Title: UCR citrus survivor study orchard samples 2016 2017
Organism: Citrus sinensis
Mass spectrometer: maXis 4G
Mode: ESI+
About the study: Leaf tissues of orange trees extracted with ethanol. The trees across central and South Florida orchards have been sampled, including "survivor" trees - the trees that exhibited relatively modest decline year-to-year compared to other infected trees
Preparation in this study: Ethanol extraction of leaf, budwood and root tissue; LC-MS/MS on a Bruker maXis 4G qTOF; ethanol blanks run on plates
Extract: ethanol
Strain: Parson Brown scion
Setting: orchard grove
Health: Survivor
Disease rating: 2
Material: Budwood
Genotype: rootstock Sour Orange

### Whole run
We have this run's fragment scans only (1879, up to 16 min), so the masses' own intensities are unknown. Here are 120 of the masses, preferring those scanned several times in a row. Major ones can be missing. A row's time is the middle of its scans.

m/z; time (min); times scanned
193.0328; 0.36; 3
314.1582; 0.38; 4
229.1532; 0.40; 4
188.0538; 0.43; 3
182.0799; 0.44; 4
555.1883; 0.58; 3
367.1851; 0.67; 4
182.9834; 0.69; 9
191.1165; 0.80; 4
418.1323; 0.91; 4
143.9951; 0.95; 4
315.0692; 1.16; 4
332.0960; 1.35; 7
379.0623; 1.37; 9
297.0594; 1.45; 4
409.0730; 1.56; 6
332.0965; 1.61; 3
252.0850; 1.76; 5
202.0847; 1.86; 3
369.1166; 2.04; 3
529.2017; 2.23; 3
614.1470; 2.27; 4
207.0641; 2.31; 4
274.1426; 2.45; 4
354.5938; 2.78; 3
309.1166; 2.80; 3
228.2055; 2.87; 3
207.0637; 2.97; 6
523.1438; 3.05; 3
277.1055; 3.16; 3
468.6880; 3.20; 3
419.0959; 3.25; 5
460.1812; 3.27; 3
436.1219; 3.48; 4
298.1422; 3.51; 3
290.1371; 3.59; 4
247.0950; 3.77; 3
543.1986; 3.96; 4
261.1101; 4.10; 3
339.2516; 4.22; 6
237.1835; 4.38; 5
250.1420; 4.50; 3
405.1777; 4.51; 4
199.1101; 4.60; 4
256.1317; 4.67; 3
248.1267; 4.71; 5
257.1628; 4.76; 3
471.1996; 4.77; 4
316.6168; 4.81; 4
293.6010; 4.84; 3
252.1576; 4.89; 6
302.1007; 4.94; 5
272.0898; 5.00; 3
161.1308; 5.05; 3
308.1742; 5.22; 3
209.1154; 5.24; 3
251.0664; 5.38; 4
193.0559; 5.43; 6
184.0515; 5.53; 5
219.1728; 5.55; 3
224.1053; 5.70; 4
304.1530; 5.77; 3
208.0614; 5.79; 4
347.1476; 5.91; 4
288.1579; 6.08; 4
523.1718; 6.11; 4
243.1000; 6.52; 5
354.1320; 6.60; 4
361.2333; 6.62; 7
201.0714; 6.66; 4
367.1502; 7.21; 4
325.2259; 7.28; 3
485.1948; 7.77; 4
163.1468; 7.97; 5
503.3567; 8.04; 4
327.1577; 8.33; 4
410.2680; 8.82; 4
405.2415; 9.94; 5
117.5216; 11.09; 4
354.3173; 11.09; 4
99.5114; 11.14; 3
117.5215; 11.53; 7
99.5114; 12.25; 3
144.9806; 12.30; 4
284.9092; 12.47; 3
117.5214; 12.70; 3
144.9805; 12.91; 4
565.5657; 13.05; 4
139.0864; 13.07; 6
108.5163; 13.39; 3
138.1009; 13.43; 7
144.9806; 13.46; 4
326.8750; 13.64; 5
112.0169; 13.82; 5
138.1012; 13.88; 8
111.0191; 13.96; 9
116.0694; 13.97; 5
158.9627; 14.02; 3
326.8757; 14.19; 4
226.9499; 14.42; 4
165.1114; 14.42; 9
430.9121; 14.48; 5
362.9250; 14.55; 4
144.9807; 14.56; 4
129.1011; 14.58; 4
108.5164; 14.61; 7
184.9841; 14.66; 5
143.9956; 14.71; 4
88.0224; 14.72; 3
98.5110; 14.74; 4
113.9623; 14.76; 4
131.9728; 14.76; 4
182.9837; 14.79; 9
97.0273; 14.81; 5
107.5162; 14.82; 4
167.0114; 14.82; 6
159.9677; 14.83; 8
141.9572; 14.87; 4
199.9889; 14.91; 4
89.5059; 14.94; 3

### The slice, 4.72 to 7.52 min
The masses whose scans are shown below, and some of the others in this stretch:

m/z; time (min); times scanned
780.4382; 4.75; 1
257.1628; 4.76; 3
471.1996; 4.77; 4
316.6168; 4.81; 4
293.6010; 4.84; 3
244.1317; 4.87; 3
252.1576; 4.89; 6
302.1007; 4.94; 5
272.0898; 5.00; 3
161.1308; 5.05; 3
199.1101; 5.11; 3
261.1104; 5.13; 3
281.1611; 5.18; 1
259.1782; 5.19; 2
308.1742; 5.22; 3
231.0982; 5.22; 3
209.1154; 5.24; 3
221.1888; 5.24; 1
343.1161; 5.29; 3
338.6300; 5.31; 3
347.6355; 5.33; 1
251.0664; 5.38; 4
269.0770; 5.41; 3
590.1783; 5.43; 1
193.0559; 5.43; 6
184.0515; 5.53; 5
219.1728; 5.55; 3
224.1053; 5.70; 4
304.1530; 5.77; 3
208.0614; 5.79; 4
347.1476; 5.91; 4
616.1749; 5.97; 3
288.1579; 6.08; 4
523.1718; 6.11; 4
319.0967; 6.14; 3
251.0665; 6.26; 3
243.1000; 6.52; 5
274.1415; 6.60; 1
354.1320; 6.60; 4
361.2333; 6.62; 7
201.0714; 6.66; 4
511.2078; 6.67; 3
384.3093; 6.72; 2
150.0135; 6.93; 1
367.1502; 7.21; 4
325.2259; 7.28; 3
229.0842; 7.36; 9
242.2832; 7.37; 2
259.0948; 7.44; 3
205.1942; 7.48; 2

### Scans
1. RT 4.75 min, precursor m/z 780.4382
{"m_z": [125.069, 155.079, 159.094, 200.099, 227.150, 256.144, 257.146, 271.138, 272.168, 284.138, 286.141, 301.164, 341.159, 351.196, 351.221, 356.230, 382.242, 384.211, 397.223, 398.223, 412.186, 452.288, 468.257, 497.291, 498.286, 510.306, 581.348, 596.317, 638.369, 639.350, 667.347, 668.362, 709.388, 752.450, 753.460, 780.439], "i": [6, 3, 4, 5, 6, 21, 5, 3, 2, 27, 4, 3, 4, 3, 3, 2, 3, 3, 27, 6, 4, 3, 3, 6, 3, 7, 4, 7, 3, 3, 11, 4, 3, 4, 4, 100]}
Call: Ion C39H58N9O8+, likely [M+H]+ of C39H57N9O8; structure open. Likely class: Carboxylic acids and derivatives.
Fragment ions: m/z 284.138 C16H18N3O2+; m/z 351.196 C12H27N6O6+; m/z 667.347 C33H47N8O7+; m/z 709.388 C37H53N6O8+; m/z 780.439 C39H58N9O8+ precursor

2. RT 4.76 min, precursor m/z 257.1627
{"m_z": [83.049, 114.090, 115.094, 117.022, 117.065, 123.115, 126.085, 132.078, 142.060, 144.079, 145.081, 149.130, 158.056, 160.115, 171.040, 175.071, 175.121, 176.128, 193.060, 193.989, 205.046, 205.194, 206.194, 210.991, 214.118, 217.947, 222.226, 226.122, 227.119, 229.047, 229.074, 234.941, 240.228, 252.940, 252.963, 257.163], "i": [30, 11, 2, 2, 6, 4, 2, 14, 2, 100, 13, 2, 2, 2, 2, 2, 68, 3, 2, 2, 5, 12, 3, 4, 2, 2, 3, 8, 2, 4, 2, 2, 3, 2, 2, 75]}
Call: Ion C16H21N2O+, likely [M+H]+ of C16H20N2O; structure open. Likely class: Indoles and derivatives.
Fragment ions: m/z 83.049 C5H7O+; m/z 114.090 C6H12NO+; m/z 144.079 C10H10N+; m/z 175.121 C11H15N2+; m/z 226.122 C15H16NO+; m/z 257.163 C16H21N2O+ precursor
Chance of each structure for C16H20N2O [M+H]+: CC(C)=CC(=O)N(C)CCc1c[nH]c2ccccc12 (in silico) 16%; other 84%

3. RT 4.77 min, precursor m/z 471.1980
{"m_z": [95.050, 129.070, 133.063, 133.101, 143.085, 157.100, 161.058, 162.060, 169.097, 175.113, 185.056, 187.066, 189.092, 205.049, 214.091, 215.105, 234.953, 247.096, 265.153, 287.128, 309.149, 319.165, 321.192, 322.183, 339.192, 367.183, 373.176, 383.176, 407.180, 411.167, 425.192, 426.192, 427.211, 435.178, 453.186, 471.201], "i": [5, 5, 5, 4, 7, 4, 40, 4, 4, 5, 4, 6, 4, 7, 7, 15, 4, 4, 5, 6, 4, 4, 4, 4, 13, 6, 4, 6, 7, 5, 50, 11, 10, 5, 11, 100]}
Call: Composition C26H31O8+; not identified further.
Fragment ions: m/z 95.050 C6H7O+; m/z 129.070 C10H9+; m/z 133.101 C10H13+; m/z 143.085 C11H11+; m/z 157.100 C12H13+; m/z 161.058 C10H9O2+; m/z 205.049 C11H9O4+; m/z 215.105 C14H15O2+; m/z 247.096 C14H15O4+; m/z 287.128 C17H19O4+; m/z 319.165 C22H23O2+; m/z 339.192 C22H27O3+; m/z 373.176 C25H25O3+; m/z 407.180 C25H27O5+; m/z 425.192 C25H29O6+; m/z 427.211 C25H31O6+; m/z 435.178 C26H27O6+; m/z 453.186 C26H29O7+; m/z 471.201 C26H31O8+ precursor

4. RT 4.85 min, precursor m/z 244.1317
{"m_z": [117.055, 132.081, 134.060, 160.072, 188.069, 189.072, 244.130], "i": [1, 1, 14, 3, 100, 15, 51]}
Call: Composition C15H18NO2+; not identified further. Likely class: Quinolines and derivatives. Possibly formed in the source.
Fragment ions: m/z 134.060 C8H8NO+; m/z 188.069 C11H10NO2+; m/z 244.130 C15H18NO2+ precursor

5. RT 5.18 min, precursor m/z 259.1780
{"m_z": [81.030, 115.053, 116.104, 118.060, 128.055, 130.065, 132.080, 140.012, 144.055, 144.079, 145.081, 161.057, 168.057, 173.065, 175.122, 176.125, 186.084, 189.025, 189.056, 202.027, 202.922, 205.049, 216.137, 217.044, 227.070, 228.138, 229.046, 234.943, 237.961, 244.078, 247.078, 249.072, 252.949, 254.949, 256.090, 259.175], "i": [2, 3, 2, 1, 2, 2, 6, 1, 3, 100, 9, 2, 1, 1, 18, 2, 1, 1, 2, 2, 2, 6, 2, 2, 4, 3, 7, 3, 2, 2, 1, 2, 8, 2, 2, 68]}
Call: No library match. Tentative formulas, best first: C16H23N2O+, score 0.55. Top candidate: [M+H]+ of C16H22N2O. Under C16H23N2O+: assigned product ions: 175.122 C11H15N2+, 144.079 C10H10N+, 132.080 C9H10N+.

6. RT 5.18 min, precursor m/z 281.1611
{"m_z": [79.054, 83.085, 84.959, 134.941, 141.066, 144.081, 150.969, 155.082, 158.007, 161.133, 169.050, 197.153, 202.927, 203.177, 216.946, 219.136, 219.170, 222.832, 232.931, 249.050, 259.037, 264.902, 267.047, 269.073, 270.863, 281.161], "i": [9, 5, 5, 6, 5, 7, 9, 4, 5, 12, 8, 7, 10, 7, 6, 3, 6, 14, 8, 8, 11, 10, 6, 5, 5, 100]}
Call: Composition C16H22N2NaO+; not identified further. Another ion of the same compound would help confirm this.

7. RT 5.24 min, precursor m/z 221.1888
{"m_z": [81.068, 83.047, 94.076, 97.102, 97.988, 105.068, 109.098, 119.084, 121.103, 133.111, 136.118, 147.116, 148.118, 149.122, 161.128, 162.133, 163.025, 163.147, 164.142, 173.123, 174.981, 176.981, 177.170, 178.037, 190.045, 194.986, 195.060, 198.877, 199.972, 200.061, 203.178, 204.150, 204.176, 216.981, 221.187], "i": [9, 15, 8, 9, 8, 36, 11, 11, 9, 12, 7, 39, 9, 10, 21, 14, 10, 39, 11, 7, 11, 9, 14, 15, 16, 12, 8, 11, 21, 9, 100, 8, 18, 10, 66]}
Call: Composition C15H25O+; not identified further.
Fragment ions: m/z 81.068 C6H9+; m/z 105.068 C8H9+; m/z 119.084 C9H11+; m/z 147.116 C11H15+; m/z 163.147 C12H19+; m/z 203.178 C15H23+; m/z 221.187 C15H25O+ precursor
Chance of each structure for C15H24O [M+H]+: b-Caryophyllene oxide, C=C1CCC2OC2(C)CCC2C1CC2(C)C 7%; C=C(C)C1CC=C2C(O)CCC(C)C2(C)C1 6%; Cyperol, C=C(C)C1CCC2(C)CCC(O)C(C)=C2C1 5%; other 82%

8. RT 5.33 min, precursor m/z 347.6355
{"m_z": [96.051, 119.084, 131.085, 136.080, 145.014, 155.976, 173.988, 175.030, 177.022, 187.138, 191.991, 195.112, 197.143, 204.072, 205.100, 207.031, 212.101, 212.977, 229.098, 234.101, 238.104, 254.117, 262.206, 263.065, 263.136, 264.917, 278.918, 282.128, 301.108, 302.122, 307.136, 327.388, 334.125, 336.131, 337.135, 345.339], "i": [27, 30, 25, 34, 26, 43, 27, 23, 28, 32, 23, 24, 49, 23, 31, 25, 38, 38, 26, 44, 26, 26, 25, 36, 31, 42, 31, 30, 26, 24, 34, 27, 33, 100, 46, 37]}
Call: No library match. No formula scored well. Small ions: 131.085 C10H11+, 119.084 C9H11+.

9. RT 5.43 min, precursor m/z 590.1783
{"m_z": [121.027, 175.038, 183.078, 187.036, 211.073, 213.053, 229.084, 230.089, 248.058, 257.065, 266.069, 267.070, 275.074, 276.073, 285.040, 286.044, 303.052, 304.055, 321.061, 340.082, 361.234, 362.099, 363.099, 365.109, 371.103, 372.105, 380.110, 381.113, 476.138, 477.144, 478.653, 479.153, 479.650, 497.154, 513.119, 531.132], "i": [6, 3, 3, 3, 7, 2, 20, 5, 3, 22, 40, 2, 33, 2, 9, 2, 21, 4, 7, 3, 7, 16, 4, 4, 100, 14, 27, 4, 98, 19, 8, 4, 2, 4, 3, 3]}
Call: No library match. Tentative formulas, best first: C35H28NO8+, score 0.26.

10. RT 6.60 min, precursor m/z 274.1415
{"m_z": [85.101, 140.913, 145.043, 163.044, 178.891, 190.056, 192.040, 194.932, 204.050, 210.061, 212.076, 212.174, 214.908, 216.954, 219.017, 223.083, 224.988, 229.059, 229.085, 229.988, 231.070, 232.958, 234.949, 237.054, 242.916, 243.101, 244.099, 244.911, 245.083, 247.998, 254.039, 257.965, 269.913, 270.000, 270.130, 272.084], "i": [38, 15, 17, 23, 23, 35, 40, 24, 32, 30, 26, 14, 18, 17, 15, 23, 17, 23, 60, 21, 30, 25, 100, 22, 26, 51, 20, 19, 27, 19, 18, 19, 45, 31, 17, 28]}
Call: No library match. No formula scored well. Losses from the precursor: C2H7N to 229.085. Small ions: 85.101 C6H13+.

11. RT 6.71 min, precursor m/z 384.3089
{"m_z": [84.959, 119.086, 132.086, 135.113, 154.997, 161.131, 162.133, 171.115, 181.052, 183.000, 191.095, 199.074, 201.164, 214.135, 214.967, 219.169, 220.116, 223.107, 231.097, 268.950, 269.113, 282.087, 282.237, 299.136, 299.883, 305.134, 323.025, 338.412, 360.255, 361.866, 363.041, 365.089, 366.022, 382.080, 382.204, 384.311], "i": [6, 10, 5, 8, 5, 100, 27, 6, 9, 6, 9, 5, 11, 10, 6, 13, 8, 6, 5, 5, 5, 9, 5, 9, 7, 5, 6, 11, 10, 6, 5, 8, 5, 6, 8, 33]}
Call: Ion formula probably C22H42NO4+.
Fragment ions: m/z 161.131 C12H17+; m/z 171.115 C13H15+; m/z 384.311 C22H42NO4+ precursor

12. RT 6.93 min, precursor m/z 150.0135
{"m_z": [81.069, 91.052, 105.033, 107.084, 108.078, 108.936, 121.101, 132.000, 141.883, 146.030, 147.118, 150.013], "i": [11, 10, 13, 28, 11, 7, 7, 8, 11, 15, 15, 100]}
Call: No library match. No formula scored well.

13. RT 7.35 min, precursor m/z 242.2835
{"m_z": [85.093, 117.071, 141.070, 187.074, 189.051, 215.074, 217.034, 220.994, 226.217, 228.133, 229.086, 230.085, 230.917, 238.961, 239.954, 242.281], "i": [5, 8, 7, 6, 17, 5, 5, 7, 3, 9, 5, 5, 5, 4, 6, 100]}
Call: Ion formula probably C16H36N+. This scan alone may not settle the call.

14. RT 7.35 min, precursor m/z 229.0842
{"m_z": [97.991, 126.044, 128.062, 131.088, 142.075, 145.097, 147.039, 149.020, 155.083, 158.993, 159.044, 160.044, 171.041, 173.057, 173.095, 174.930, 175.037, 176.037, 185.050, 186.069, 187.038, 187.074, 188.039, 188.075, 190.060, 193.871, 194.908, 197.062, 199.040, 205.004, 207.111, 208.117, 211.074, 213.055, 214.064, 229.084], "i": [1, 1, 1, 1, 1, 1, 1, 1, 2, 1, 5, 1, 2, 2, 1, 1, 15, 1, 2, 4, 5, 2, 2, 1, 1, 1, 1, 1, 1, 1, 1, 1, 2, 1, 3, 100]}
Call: Composition C14H13O3+; not identified further.

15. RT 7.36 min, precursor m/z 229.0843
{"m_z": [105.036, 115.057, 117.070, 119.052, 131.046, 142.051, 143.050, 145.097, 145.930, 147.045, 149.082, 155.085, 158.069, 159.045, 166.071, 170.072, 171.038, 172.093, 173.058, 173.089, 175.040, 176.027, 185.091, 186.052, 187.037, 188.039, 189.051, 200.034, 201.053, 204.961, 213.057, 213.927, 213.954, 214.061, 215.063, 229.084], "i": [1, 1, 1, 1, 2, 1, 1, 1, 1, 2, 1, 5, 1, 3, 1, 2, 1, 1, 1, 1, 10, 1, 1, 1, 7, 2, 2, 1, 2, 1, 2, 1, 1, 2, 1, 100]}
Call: Composition C14H13O3+; not identified further. This scan alone may not settle the call.

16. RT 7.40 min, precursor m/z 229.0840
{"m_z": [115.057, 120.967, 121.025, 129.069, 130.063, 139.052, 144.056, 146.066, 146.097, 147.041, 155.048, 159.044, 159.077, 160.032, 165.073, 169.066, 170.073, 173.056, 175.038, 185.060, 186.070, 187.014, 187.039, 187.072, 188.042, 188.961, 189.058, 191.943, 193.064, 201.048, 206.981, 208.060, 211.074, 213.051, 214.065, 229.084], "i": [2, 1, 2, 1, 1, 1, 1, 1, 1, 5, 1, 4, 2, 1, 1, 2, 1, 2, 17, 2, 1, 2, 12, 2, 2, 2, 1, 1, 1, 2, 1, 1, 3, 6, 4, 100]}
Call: Composition C14H13O3+; not identified further. This scan alone may not settle the call.

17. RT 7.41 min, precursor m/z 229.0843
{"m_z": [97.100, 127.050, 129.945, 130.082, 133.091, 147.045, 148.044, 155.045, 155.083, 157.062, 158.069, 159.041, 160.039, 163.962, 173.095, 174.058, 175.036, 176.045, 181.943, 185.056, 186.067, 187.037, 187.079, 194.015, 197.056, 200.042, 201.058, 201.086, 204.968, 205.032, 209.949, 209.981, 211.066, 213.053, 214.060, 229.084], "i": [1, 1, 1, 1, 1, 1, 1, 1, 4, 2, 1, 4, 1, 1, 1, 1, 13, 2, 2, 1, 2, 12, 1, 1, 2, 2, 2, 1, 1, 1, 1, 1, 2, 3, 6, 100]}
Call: Composition C14H13O3+; not identified further. This scan alone may not settle the call.

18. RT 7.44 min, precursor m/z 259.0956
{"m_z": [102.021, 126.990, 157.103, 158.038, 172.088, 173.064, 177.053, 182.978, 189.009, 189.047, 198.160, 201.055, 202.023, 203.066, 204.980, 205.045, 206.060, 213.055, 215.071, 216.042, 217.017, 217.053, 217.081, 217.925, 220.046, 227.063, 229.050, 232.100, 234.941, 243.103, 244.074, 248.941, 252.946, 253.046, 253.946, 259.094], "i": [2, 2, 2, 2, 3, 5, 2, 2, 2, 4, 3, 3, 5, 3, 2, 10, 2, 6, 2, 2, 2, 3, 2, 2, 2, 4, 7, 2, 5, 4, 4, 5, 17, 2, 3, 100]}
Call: Ion formula probably C15H15O4+.

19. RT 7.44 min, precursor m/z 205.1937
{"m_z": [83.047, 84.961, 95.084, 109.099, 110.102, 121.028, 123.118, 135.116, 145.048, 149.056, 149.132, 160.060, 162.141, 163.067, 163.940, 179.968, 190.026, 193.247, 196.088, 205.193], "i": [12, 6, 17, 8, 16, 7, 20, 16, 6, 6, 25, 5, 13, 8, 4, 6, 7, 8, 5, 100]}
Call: Composition C15H25+; not identified further.

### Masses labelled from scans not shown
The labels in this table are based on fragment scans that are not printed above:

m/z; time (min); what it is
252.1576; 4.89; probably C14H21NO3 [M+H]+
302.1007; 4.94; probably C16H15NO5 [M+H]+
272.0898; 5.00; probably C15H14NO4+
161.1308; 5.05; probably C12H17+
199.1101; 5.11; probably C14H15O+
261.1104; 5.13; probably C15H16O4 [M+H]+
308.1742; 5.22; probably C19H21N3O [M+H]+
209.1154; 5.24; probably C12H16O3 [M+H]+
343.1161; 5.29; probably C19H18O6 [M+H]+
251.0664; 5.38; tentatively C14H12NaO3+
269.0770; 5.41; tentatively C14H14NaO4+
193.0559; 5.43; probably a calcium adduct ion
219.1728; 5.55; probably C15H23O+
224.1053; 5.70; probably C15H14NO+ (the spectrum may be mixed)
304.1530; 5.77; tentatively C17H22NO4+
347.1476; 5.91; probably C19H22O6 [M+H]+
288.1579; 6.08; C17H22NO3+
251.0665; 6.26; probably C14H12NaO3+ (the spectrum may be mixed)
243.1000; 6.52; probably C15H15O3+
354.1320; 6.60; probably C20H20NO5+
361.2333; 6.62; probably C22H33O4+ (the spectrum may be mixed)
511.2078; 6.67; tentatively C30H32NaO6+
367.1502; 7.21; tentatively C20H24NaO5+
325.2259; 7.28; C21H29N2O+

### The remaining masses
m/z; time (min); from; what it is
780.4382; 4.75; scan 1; probably C39H57N9O8 [M+H]+
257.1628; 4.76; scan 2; probably C16H20N2O [M+H]+
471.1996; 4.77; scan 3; C26H31O8+
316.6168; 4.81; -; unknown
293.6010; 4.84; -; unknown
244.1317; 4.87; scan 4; C15H18NO2+
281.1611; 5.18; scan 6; probably C16H22N2NaO+
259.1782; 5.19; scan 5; unknown
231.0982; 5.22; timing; probably [M+Na]+ of the molecule that gives 209.1154 (C12H16O3)
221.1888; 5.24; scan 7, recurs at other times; C15H25O+ (perhaps background, or a peak's tail)
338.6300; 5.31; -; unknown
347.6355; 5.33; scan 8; unknown
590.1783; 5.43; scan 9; unknown
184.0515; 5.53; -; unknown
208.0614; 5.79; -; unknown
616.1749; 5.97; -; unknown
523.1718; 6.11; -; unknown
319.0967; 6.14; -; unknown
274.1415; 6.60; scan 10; unknown
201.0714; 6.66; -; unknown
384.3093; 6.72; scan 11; tentatively C22H42NO4+
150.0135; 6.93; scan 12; unknown
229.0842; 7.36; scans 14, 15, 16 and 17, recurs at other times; probably C14H13O3+ (perhaps background, or a peak's tail)
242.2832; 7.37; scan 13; tentatively C16H36N+
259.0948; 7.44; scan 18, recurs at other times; tentatively C15H15O4+ (perhaps background, or a peak's tail)
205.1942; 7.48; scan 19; probably C15H25+

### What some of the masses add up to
- At 5.24 min, 2 masses probably come from one molecule, C12H16O3: 209.1154 [M+H]+ and 231.0982 [M+Na]+.